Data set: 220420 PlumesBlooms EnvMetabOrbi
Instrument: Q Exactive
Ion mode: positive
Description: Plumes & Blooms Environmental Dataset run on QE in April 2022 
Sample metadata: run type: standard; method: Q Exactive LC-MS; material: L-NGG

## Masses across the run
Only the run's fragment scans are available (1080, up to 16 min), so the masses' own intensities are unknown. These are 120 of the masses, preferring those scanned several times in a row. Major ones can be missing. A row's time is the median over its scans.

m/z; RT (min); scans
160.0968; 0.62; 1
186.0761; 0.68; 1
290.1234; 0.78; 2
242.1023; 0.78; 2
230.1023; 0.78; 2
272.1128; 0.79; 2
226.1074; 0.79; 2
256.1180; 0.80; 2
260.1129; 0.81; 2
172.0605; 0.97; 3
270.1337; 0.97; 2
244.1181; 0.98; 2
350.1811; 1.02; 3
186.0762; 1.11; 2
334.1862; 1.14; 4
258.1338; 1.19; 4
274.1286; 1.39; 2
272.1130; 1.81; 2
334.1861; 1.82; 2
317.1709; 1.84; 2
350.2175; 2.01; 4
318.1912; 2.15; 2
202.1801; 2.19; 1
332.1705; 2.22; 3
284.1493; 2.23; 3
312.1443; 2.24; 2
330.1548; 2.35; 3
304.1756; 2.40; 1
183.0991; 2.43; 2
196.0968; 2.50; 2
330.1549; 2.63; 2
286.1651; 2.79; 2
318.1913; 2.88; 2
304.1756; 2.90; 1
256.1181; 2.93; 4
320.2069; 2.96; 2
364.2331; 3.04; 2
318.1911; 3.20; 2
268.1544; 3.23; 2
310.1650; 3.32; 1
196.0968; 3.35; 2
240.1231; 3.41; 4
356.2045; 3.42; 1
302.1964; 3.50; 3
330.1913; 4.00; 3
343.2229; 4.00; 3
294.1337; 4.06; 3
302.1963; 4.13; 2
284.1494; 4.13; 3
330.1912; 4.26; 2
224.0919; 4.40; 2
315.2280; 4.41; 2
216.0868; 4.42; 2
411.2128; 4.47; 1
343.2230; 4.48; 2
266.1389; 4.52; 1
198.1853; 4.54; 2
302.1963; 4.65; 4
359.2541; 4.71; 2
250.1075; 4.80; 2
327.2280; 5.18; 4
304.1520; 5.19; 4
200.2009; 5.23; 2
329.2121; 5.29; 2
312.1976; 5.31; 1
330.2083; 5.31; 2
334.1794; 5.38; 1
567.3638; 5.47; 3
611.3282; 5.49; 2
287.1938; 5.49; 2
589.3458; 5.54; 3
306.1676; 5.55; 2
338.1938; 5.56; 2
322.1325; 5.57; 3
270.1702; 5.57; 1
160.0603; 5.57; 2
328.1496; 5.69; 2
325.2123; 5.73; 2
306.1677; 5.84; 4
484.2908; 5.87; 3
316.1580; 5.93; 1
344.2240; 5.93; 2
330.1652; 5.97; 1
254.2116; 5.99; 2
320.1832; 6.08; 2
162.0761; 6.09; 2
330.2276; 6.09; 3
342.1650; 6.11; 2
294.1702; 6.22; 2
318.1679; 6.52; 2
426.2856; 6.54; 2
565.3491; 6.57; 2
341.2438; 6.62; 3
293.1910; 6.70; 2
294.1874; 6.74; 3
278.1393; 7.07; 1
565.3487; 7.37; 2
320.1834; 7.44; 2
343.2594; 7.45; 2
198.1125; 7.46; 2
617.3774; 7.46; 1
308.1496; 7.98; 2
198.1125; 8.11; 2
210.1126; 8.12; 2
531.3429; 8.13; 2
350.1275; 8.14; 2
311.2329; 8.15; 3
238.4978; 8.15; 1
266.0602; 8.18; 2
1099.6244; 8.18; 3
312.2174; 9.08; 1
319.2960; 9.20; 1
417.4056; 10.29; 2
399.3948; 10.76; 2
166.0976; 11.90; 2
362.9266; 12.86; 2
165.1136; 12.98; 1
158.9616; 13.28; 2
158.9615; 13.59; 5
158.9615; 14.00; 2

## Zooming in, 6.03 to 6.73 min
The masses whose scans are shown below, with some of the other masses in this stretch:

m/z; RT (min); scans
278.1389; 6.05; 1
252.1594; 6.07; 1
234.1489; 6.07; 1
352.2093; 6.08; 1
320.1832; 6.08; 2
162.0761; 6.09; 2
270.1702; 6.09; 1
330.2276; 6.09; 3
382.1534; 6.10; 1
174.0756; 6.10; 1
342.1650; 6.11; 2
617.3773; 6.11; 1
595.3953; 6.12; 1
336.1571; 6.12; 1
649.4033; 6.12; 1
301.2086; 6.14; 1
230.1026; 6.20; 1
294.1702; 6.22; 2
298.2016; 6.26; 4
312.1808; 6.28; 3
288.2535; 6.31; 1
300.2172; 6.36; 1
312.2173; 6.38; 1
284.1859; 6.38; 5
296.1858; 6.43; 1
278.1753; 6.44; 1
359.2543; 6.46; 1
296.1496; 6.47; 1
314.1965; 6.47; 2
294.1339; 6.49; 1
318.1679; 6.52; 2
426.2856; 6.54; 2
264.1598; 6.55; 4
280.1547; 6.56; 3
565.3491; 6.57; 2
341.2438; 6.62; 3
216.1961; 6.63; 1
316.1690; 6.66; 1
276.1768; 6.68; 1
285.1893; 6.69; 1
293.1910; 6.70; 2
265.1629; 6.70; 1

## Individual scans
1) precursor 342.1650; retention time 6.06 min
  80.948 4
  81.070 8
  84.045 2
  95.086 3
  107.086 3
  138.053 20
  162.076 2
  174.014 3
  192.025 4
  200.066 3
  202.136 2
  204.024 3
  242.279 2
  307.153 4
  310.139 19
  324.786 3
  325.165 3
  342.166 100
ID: Neutral losses: CH4O to 310.139. Small ions: 107.086 C8H11+, 95.086 C7H11+, 84.045 C4H6NO+, 81.070 C6H9+.

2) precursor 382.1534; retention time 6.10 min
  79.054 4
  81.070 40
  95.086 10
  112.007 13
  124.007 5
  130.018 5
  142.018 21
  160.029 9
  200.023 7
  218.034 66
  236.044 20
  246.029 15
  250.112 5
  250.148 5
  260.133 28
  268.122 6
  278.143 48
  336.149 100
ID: Neutral losses: CH2O2 to 336.149. Small ions: 95.086 C7H11+, 81.070 C6H9+. Tentative formulas, best first: C18H25ClN3O4+ 0.12.

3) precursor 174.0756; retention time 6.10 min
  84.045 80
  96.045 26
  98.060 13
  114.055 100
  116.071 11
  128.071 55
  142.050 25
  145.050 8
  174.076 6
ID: Composition C7H12NO4+; not identified further.
Peak assignments:
  m/z 84.045 C4H6NO+ (C3H6O3 lost)
  m/z 96.045 C5H6NO+ (C2H6O3 lost)
  m/z 98.060 C5H8NO+ (C2H4O3 lost)
  m/z 114.055 C5H8NO2+ (C2H4O2 lost)
  m/z 116.071 C5H10NO2+ (C2H2O2 lost)
  m/z 128.071 C6H10NO2+ (CH2O2 lost)
  m/z 145.050 C6H9O4+ (CH3N lost)
  m/z 174.076 C7H12NO4+ precursor

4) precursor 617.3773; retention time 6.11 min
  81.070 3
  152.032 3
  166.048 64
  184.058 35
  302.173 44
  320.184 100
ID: Likely formula C16H27NO4 ([2M+Na]+, ion C32H54N2NaO8+). Class: Carboxylic acids and derivatives. Another ion of the same compound would help confirm this.
Peak assignments:
  m/z 166.048 C6H9NNaO3+
  m/z 184.058 C6H11NNaO4+
  m/z 302.173 C16H25NNaO3+
  m/z 320.184 C16H27NNaO4+

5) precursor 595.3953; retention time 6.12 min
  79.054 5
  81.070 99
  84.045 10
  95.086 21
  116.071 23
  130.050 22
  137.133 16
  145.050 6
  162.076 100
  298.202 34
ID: Elutes with scan 4, and together they fit one molecule, C16H27NO4, as [2M+Na]+ there and [2M+H]+ here. So this ion is probably C32H55N2O8+.
Peak assignments:
  m/z 79.054 C6H7+
  m/z 81.070 C6H9+
  m/z 84.045 C4H6NO+
  m/z 95.086 C7H11+
  m/z 116.071 C5H10NO2+
  m/z 137.133 C10H17+
  m/z 145.050 C6H9O4+
  m/z 162.076 C6H12NO4+
  m/z 298.202 C16H28NO4+

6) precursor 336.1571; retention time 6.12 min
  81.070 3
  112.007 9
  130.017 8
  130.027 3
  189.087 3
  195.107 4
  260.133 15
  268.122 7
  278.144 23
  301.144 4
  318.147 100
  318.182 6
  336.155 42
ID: Elutes with scan 4, and the two masses fit one molecule, C16H27NO4, as [2M+Na]+ there and [M+K]+ here. The ion is then C16H27KNO4+.
Peak assignments:
  m/z 318.147 C16H25KNO3+ (H2O lost)
  m/z 336.155 C16H27KNO4+ precursor

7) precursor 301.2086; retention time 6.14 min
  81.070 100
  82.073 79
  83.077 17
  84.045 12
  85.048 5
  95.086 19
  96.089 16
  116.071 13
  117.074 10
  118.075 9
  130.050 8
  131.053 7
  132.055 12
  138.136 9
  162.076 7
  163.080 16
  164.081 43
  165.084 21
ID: Small ions: 95.086 C7H11+, 84.045 C4H6NO+, 81.070 C6H9+.

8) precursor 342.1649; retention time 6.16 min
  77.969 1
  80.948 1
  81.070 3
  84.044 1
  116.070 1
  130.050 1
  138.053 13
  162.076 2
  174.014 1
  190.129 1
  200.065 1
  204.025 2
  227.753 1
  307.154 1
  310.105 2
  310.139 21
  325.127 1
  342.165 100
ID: Appears at about the same time as scan 4, and the two masses fit one molecule, C16H27NO4, as [2M+Na]+ there and [M+2Na-H]+ here. From this scan alone: Neutral losses: CH4O to 310.139. Small ions: 81.070 C6H9+.

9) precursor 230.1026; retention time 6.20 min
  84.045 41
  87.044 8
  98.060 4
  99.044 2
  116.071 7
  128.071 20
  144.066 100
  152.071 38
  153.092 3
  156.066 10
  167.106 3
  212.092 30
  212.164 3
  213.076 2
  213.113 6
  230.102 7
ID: Composition C10H16NO5+; not identified further. Class: Carboxylic acids and derivatives.
Peak assignments:
  m/z 84.045 C4H6NO+
  m/z 87.044 C4H7O2+
  m/z 116.071 C5H10NO2+
  m/z 128.071 C6H10NO2+
  m/z 144.066 C6H10NO3+ (C4H6O2 lost)
  m/z 152.071 C8H10NO2+ (C2H6O3 lost)
  m/z 156.066 C7H10NO3+ (C3H6O2 lost)
  m/z 212.092 C10H14NO4+ (H2O lost)
  m/z 230.102 C10H16NO5+ precursor

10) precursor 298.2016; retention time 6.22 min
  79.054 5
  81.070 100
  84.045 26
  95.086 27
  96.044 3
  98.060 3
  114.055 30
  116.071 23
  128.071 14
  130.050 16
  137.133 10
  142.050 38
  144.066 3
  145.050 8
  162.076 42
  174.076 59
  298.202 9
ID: Likely formula C16H27NO4 ([M+H]+, ion C16H28NO4+).
Peak assignments:
  m/z 79.054 C6H7+
  m/z 81.070 C6H9+
  m/z 84.045 C4H6NO+
  m/z 95.086 C7H11+
  m/z 114.055 C5H8NO2+
  m/z 116.071 C5H10NO2+
  m/z 128.071 C6H10NO2+
  m/z 137.133 C10H17+
  m/z 145.050 C6H9O4+
  m/z 162.076 C6H12NO4+
  m/z 174.076 C7H12NO4+
  m/z 298.202 C16H28NO4+ precursor
Possible structures for C16H27NO4 [M+H]+ (probability):
  COC(=O)CCC(NCC=C(C)CCC=C(C)C)C(=O)O (in silico) (16%)
  not listed (84%)

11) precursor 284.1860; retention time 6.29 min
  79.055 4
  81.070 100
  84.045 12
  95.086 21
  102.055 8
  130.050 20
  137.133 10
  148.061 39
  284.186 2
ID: N-geranyl-L-glutamic acid, C15H26NO4, [M]+, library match (level 2). SMILES CC(C)=CCCC(C)=CC[NH2+]C(CCC(=O)O)C(=O)O Regioisomers cannot be ruled out by MS2.
Peak assignments:
  m/z 79.055 C6H7+
  m/z 81.070 C6H9+
  m/z 84.045 C4H6NO+
  m/z 95.086 C7H11+
  m/z 102.055 C4H8NO2+
  m/z 137.133 C10H17+ (piece *CC=C(C)CCC=C(C)C)
  m/z 148.061 C5H10NO4+
  m/z 284.186 C15H26NO4+ precursor

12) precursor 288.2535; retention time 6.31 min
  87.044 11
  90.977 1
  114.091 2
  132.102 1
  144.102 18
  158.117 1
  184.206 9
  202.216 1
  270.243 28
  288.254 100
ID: [M+H]+ of C16H33NO3; a weak lead is 4-[ethyl(2-hydroxydecyl)amino]butanoic acid, CCCCCCCCC(O)CN(CC)CCCC(=O)O or something close to it.
Peak assignments:
  m/z 87.044 C4H7O2+
  m/z 114.091 C6H12NO+
  m/z 144.102 C7H14NO2+
  m/z 184.206 C12H26N+
  m/z 202.216 C12H28NO+ (C4H6O2 lost)
  m/z 270.243 C16H32NO2+ (H2O lost)
  m/z 288.254 C16H34NO3+ precursor

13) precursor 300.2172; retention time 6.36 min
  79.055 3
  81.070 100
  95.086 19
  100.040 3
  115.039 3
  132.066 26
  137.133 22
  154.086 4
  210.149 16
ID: Likely formula C16H29NO4 ([M+H]+, ion C16H30NO4+).
Peak assignments:
  m/z 81.070 C6H9+
  m/z 95.086 C7H11+
  m/z 132.066 C5H10NO3+
  m/z 137.133 C10H17+
  m/z 210.149 C12H20NO2+ (C4H10O2 lost)
Possible structures for C16H29NO4 [M+H]+ (probability):
  COC(CC(NCC=C(C)CCC=C(C)C)C(=O)O)OC (in silico) (16%)
  not listed (84%)

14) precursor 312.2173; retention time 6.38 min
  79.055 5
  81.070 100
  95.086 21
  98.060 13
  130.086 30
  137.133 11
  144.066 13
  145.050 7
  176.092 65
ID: Level 3: related to the [M+H]+ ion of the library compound, CC(C)=CCCC(C)=CCNC(CCCC(=O)O)C(=O)O, with +CH2 (+14.0157 Da). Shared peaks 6, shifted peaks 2. That gives C17H29NO4 ([M+H]+). Reads as one more CH2 (methylated form or homolog).
Peak assignments:
  m/z 79.055 C6H7+
  m/z 81.070 C6H9+
  m/z 95.086 C7H11+
  m/z 98.060 C5H8NO+
  m/z 130.086 C6H12NO2+
  m/z 137.133 C10H17+
  m/z 144.066 C6H10NO3+
  m/z 145.050 C6H9O4+
  m/z 176.092 C7H14NO4+

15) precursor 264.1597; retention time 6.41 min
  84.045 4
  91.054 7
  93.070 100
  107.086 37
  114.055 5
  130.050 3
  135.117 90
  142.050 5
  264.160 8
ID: Composition C15H22NO3+; not identified further.
Peak assignments:
  m/z 91.054 C7H7+
  m/z 93.070 C7H9+
  m/z 107.086 C8H11+
  m/z 114.055 C5H8NO2+
  m/z 135.117 C10H15+
  m/z 264.160 C15H22NO3+ precursor

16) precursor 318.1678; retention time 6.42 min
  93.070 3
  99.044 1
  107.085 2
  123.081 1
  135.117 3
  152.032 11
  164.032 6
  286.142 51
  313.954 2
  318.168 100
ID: Composition C16H25NNaO4+; not identified further. Another ion of the same compound would help confirm this.
Peak assignments:
  m/z 93.070 C7H9+
  m/z 107.085 C8H11+
  m/z 135.117 C10H15+
  m/z 152.032 C5H7NNaO3+
  m/z 164.032 C6H7NNaO3+
  m/z 286.142 C15H21NNaO3+ (CH4O lost)
  m/z 318.168 C16H25NNaO4+ precursor

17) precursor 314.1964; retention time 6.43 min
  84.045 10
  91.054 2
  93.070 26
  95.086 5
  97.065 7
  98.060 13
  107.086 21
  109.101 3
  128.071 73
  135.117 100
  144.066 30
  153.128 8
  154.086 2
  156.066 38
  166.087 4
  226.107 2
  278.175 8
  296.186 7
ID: Likely formula C16H27NO5 ([M+H]+, ion C16H28NO5+).
Peak assignments:
  m/z 84.045 C4H6NO+
  m/z 93.070 C7H9+
  m/z 95.086 C7H11+
  m/z 97.065 C6H9O+
  m/z 98.060 C5H8NO+
  m/z 107.086 C8H11+
  m/z 128.071 C6H10NO2+
  m/z 135.117 C10H15+
  m/z 144.066 C6H10NO3+
  m/z 153.128 C10H17O+
  m/z 156.066 C7H10NO3+
  m/z 166.087 C9H12NO2+
  m/z 278.175 C16H24NO3+ (2 H2O lost)
  m/z 296.186 C16H26NO4+ (H2O lost)

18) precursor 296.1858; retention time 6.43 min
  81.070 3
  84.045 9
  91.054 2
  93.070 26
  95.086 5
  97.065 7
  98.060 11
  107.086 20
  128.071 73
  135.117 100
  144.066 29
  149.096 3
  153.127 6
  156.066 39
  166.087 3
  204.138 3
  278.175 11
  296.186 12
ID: Composition C16H26NO4+; not identified further.
Peak assignments:
  m/z 84.045 C4H6NO+
  m/z 93.070 C7H9+
  m/z 95.086 C7H11+
  m/z 97.065 C6H9O+
  m/z 98.060 C5H8NO+
  m/z 107.086 C8H11+
  m/z 128.071 C6H10NO2+
  m/z 135.117 C10H15+
  m/z 144.066 C6H10NO3+
  m/z 153.127 C10H17O+
  m/z 156.066 C7H10NO3+
  m/z 278.175 C16H24NO3+ (H2O lost)
  m/z 296.186 C16H26NO4+ precursor

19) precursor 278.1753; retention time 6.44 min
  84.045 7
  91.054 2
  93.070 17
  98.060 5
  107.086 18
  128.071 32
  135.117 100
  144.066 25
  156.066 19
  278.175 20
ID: Composition C16H24NO3+; not identified further.
Peak assignments:
  m/z 84.045 C4H6NO+
  m/z 93.070 C7H9+
  m/z 98.060 C5H8NO+
  m/z 107.086 C8H11+
  m/z 128.071 C6H10NO2+
  m/z 135.117 C10H15+
  m/z 144.066 C6H10NO3+
  m/z 156.066 C7H10NO3+
  m/z 278.175 C16H24NO3+ precursor

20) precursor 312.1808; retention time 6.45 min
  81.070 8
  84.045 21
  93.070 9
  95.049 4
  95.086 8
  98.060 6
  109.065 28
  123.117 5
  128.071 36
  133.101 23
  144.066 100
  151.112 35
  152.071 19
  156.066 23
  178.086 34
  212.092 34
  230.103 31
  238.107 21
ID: Composition C16H26NO5+; not identified further.
Peak assignments:
  m/z 81.070 C6H9+
  m/z 84.045 C4H6NO+
  m/z 93.070 C7H9+
  m/z 95.049 C6H7O+
  m/z 95.086 C7H11+
  m/z 98.060 C5H8NO+
  m/z 109.065 C7H9O+
  m/z 123.117 C9H15+
  m/z 128.071 C6H10NO2+
  m/z 133.101 C10H13+
  m/z 144.066 C6H10NO3+
  m/z 151.112 C10H15O+
  m/z 152.071 C8H10NO2+
  m/z 156.066 C7H10NO3+
  m/z 178.086 C10H12NO2+
  m/z 212.092 C10H14NO4+
  m/z 230.103 C10H16NO5+ (C6H10 lost)
  m/z 238.107 C12H16NO4+ (C4H10O lost)

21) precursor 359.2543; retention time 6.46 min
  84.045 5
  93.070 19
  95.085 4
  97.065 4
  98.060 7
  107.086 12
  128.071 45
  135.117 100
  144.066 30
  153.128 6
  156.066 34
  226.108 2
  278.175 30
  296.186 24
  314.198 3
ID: Ion formula probably C18H35N2O5+. Another ion of the same compound would help confirm this.
Peak assignments:
  m/z 84.045 C4H6NO+
  m/z 93.070 C7H9+
  m/z 97.065 C6H9O+
  m/z 98.060 C5H8NO+
  m/z 107.086 C8H11+
  m/z 128.071 C6H10NO2+
  m/z 135.117 C10H15+
  m/z 144.066 C6H10NO3+
  m/z 153.128 C10H17O+
  m/z 156.066 C7H10NO3+
  m/z 278.175 C16H24NO3+
  m/z 296.186 C16H26NO4+

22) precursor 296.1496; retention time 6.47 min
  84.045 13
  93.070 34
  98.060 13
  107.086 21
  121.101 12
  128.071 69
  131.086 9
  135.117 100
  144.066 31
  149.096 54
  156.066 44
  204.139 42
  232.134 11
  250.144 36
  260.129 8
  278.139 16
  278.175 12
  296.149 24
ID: Composition C15H22NO5+; not identified further.
Peak assignments:
  m/z 84.045 C4H6NO+
  m/z 93.070 C7H9+
  m/z 98.060 C5H8NO+
  m/z 107.086 C8H11+
  m/z 121.101 C9H13+
  m/z 128.071 C6H10NO2+
  m/z 131.086 C10H11+
  m/z 135.117 C10H15+
  m/z 144.066 C6H10NO3+
  m/z 149.096 C10H13O+
  m/z 156.066 C7H10NO3+
  m/z 204.139 C13H18NO+ (C2H4O4 lost)
  m/z 232.134 C14H18NO2+ (CH2O2 + H2O lost)
  m/z 250.144 C14H20NO3+ (CH2O2 lost)
  m/z 260.129 C15H18NO3+ (2 H2O lost)
  m/z 278.139 C15H20NO4+ (H2O lost)
  m/z 296.149 C15H22NO5+ precursor

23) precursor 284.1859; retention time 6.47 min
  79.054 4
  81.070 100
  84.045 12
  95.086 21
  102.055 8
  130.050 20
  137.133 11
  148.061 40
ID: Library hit: N-geranyl-L-glutamic acid; C15H26NO4; [M]+; CC(C)=CCCC(C)=CC[NH2+]C(CCC(=O)O)C(=O)O.
Peak assignments:
  m/z 79.054 C6H7+
  m/z 81.070 C6H9+
  m/z 84.045 C4H6NO+
  m/z 95.086 C7H11+
  m/z 102.055 C4H8NO2+
  m/z 137.133 C10H17+ (piece *CC=C(C)CCC=C(C)C)
  m/z 148.061 C5H10NO4+

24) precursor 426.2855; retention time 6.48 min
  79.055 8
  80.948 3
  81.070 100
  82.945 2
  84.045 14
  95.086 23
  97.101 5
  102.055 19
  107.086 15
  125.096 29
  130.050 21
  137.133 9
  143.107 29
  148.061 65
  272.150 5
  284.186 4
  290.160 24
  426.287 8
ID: Likely formula C23H39NO6 ([M+H]+, ion C23H40NO6+).
Peak assignments:
  m/z 79.055 C6H7+
  m/z 81.070 C6H9+
  m/z 84.045 C4H6NO+
  m/z 95.086 C7H11+
  m/z 97.101 C7H13+
  m/z 102.055 C4H8NO2+
  m/z 107.086 C8H11+
  m/z 125.096 C8H13O+
  m/z 137.133 C10H17+
  m/z 143.107 C8H15O2+
  m/z 148.061 C5H10NO4+
  m/z 272.150 C13H22NO5+
  m/z 284.186 C15H26NO4+
  m/z 290.160 C13H24NO6+
  m/z 426.287 C23H40NO6+ precursor

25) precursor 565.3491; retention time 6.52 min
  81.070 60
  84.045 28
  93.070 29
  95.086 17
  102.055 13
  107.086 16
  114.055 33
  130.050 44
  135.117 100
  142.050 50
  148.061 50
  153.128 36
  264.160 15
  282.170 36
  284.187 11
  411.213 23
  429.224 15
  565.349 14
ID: Likely formula C30H48N2O8 ([M+H]+, ion C30H49N2O8+).
Peak assignments:
  m/z 81.070 C6H9+
  m/z 84.045 C4H6NO+
  m/z 93.070 C7H9+
  m/z 95.086 C7H11+
  m/z 102.055 C4H8NO2+
  m/z 107.086 C8H11+
  m/z 114.055 C5H8NO2+
  m/z 135.117 C10H15+
  m/z 148.061 C5H10NO4+
  m/z 153.128 C10H17O+
  m/z 264.160 C15H22NO3+
  m/z 282.170 C15H24NO4+
  m/z 284.187 C15H26NO4+
  m/z 411.213 C20H31N2O7+
  m/z 429.224 C20H33N2O8+
  m/z 565.349 C30H49N2O8+ precursor

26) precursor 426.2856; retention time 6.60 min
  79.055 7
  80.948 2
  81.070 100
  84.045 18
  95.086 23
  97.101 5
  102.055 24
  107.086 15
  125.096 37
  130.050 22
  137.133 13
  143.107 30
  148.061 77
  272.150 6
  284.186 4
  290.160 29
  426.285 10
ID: Likely formula C23H39NO6 ([M+H]+, ion C23H40NO6+).
Peak assignments:
  m/z 79.055 C6H7+
  m/z 81.070 C6H9+
  m/z 84.045 C4H6NO+
  m/z 95.086 C7H11+
  m/z 97.101 C7H13+
  m/z 102.055 C4H8NO2+
  m/z 107.086 C8H11+
  m/z 125.096 C8H13O+
  m/z 137.133 C10H17+
  m/z 143.107 C8H15O2+
  m/z 148.061 C5H10NO4+
  m/z 272.150 C13H22NO5+
  m/z 284.186 C15H26NO4+
  m/z 290.160 C13H24NO6+
  m/z 426.285 C23H40NO6+ precursor

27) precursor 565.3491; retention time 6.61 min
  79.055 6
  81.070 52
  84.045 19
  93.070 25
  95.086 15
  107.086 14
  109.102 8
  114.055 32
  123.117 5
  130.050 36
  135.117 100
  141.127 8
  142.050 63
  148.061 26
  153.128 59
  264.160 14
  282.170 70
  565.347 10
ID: Likely formula C30H48N2O8 ([M+H]+, ion C30H49N2O8+).
Peak assignments:
  m/z 79.055 C6H7+
  m/z 81.070 C6H9+
  m/z 84.045 C4H6NO+
  m/z 93.070 C7H9+
  m/z 95.086 C7H11+
  m/z 107.086 C8H11+
  m/z 109.102 C8H13+
  m/z 114.055 C5H8NO2+
  m/z 123.117 C9H15+
  m/z 135.117 C10H15+
  m/z 141.127 C9H17O+
  m/z 148.061 C5H10NO4+
  m/z 153.128 C10H17O+
  m/z 264.160 C15H22NO3+
  m/z 282.170 C15H24NO4+
  m/z 565.347 C30H49N2O8+ precursor

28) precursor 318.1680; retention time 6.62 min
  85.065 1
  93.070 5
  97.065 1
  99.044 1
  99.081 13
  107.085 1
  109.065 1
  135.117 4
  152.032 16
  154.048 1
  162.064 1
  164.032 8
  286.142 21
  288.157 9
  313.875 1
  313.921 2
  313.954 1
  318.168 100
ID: Neutral losses: CH2O to 288.157, CH4O to 286.142. Small ions: 135.117 C10H15+, 107.085 C8H11+, 99.081 C6H11O+, 93.070 C7H9+, 85.065 C5H9O+. Tentative formulas, best first: C16H25NNaO4+ 0.14.

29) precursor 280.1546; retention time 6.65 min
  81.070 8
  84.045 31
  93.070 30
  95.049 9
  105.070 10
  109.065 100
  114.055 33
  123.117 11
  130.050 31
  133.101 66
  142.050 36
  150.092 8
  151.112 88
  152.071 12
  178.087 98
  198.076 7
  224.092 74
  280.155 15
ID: Composition C15H22NO4+; not identified further.
Peak assignments:
  m/z 81.070 C6H9+
  m/z 84.045 C4H6NO+
  m/z 93.070 C7H9+
  m/z 95.049 C6H7O+
  m/z 105.070 C8H9+
  m/z 109.065 C7H9O+
  m/z 114.055 C5H8NO2+
  m/z 123.117 C9H15+
  m/z 133.101 C10H13+
  m/z 150.092 C9H12NO+
  m/z 151.112 C10H15O+
  m/z 152.071 C8H10NO2+
  m/z 178.087 C10H12NO2+
  m/z 198.076 C9H12NO4+ (C6H10 lost)
  m/z 224.092 C11H14NO4+ (C4H8 lost)
  m/z 280.155 C15H22NO4+ precursor

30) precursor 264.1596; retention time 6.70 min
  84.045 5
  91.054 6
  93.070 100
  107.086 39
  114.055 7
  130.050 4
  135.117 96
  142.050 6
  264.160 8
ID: Composition C15H22NO3+; not identified further.
Peak assignments:
  m/z 84.045 C4H6NO+
  m/z 91.054 C7H7+
  m/z 93.070 C7H9+
  m/z 107.086 C8H11+
  m/z 114.055 C5H8NO2+
  m/z 135.117 C10H15+
  m/z 264.160 C15H22NO3+ precursor

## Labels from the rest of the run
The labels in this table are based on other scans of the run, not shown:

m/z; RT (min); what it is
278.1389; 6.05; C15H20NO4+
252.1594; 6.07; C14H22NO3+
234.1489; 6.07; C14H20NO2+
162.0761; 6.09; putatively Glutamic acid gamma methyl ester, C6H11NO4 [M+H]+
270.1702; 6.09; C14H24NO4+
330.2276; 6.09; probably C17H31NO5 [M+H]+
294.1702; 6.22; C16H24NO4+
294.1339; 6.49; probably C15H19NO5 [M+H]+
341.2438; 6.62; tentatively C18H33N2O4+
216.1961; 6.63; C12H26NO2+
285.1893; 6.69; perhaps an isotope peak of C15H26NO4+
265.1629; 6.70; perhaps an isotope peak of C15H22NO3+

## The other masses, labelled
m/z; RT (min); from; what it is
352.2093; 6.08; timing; probably [M+Na]+ of the molecule that gives 330.2276 (C17H31NO5)
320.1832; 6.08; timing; probably [M+Na]+ of the molecule that gives 336.1571 (C16H27NO4)
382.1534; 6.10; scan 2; unlabelled
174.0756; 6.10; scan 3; C7H12NO4+
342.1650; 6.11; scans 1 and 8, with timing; probably [M+2Na-H]+ of the molecule that gives 336.1571 (C16H27NO4)
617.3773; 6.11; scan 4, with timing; probably [2M+Na]+ of the molecule that gives 336.1571 (C16H27NO4)
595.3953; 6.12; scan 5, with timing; probably [2M+H]+ of the molecule that gives 336.1571 (C16H27NO4)
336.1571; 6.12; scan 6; probably C16H27NO4 [M+K]+
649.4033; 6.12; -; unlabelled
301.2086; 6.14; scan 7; unlabelled
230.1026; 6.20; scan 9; C10H16NO5+
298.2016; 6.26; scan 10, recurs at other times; probably C16H27NO4 [M+H]+ (perhaps background, or a peak's tail)
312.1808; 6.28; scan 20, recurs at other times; C16H26NO5+ (perhaps background, or a peak's tail)
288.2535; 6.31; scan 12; tentatively 4-[ethyl(2-hydroxydecyl)amino]butanoic acid or an isomer, C16H33NO3 [M+H]+
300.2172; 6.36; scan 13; probably C16H29NO4 [M+H]+
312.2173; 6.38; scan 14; probably C17H29NO4 [M+H]+
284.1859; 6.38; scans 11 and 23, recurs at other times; putatively N-geranyl-L-glutamic acid, C15H26NO4 [M]+ (perhaps background, or a peak's tail)
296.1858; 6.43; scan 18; C16H26NO4+
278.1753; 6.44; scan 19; C16H24NO3+
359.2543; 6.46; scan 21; tentatively C18H35N2O5+
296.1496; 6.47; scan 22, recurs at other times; C15H22NO5+ (perhaps background, or a peak's tail)
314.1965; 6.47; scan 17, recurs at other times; probably C16H27NO5 [M+H]+ (perhaps background, or a peak's tail)
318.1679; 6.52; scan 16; probably C16H25NNaO4+
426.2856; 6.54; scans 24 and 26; probably C23H39NO6 [M+H]+
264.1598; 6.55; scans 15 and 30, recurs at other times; C15H22NO3+ (perhaps background, or a peak's tail)
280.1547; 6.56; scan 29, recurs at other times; C15H22NO4+ (perhaps background, or a peak's tail)
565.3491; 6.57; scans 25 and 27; probably C30H48N2O8 [M+H]+
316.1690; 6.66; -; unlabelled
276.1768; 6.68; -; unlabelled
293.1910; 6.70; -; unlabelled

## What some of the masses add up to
- At 6.09 min, 2 masses probably come from one molecule, C17H31NO5: 330.2276 [M+H]+ and 352.2093 [M+Na]+.
- At 6.12 min, 5 masses probably come from one molecule, C16H27NO4: 336.1571 [M+K]+, 320.1832 [M+Na]+, 342.1650 [M+2Na-H]+, 595.3953 [2M+H]+ and 617.3773 [2M+Na]+.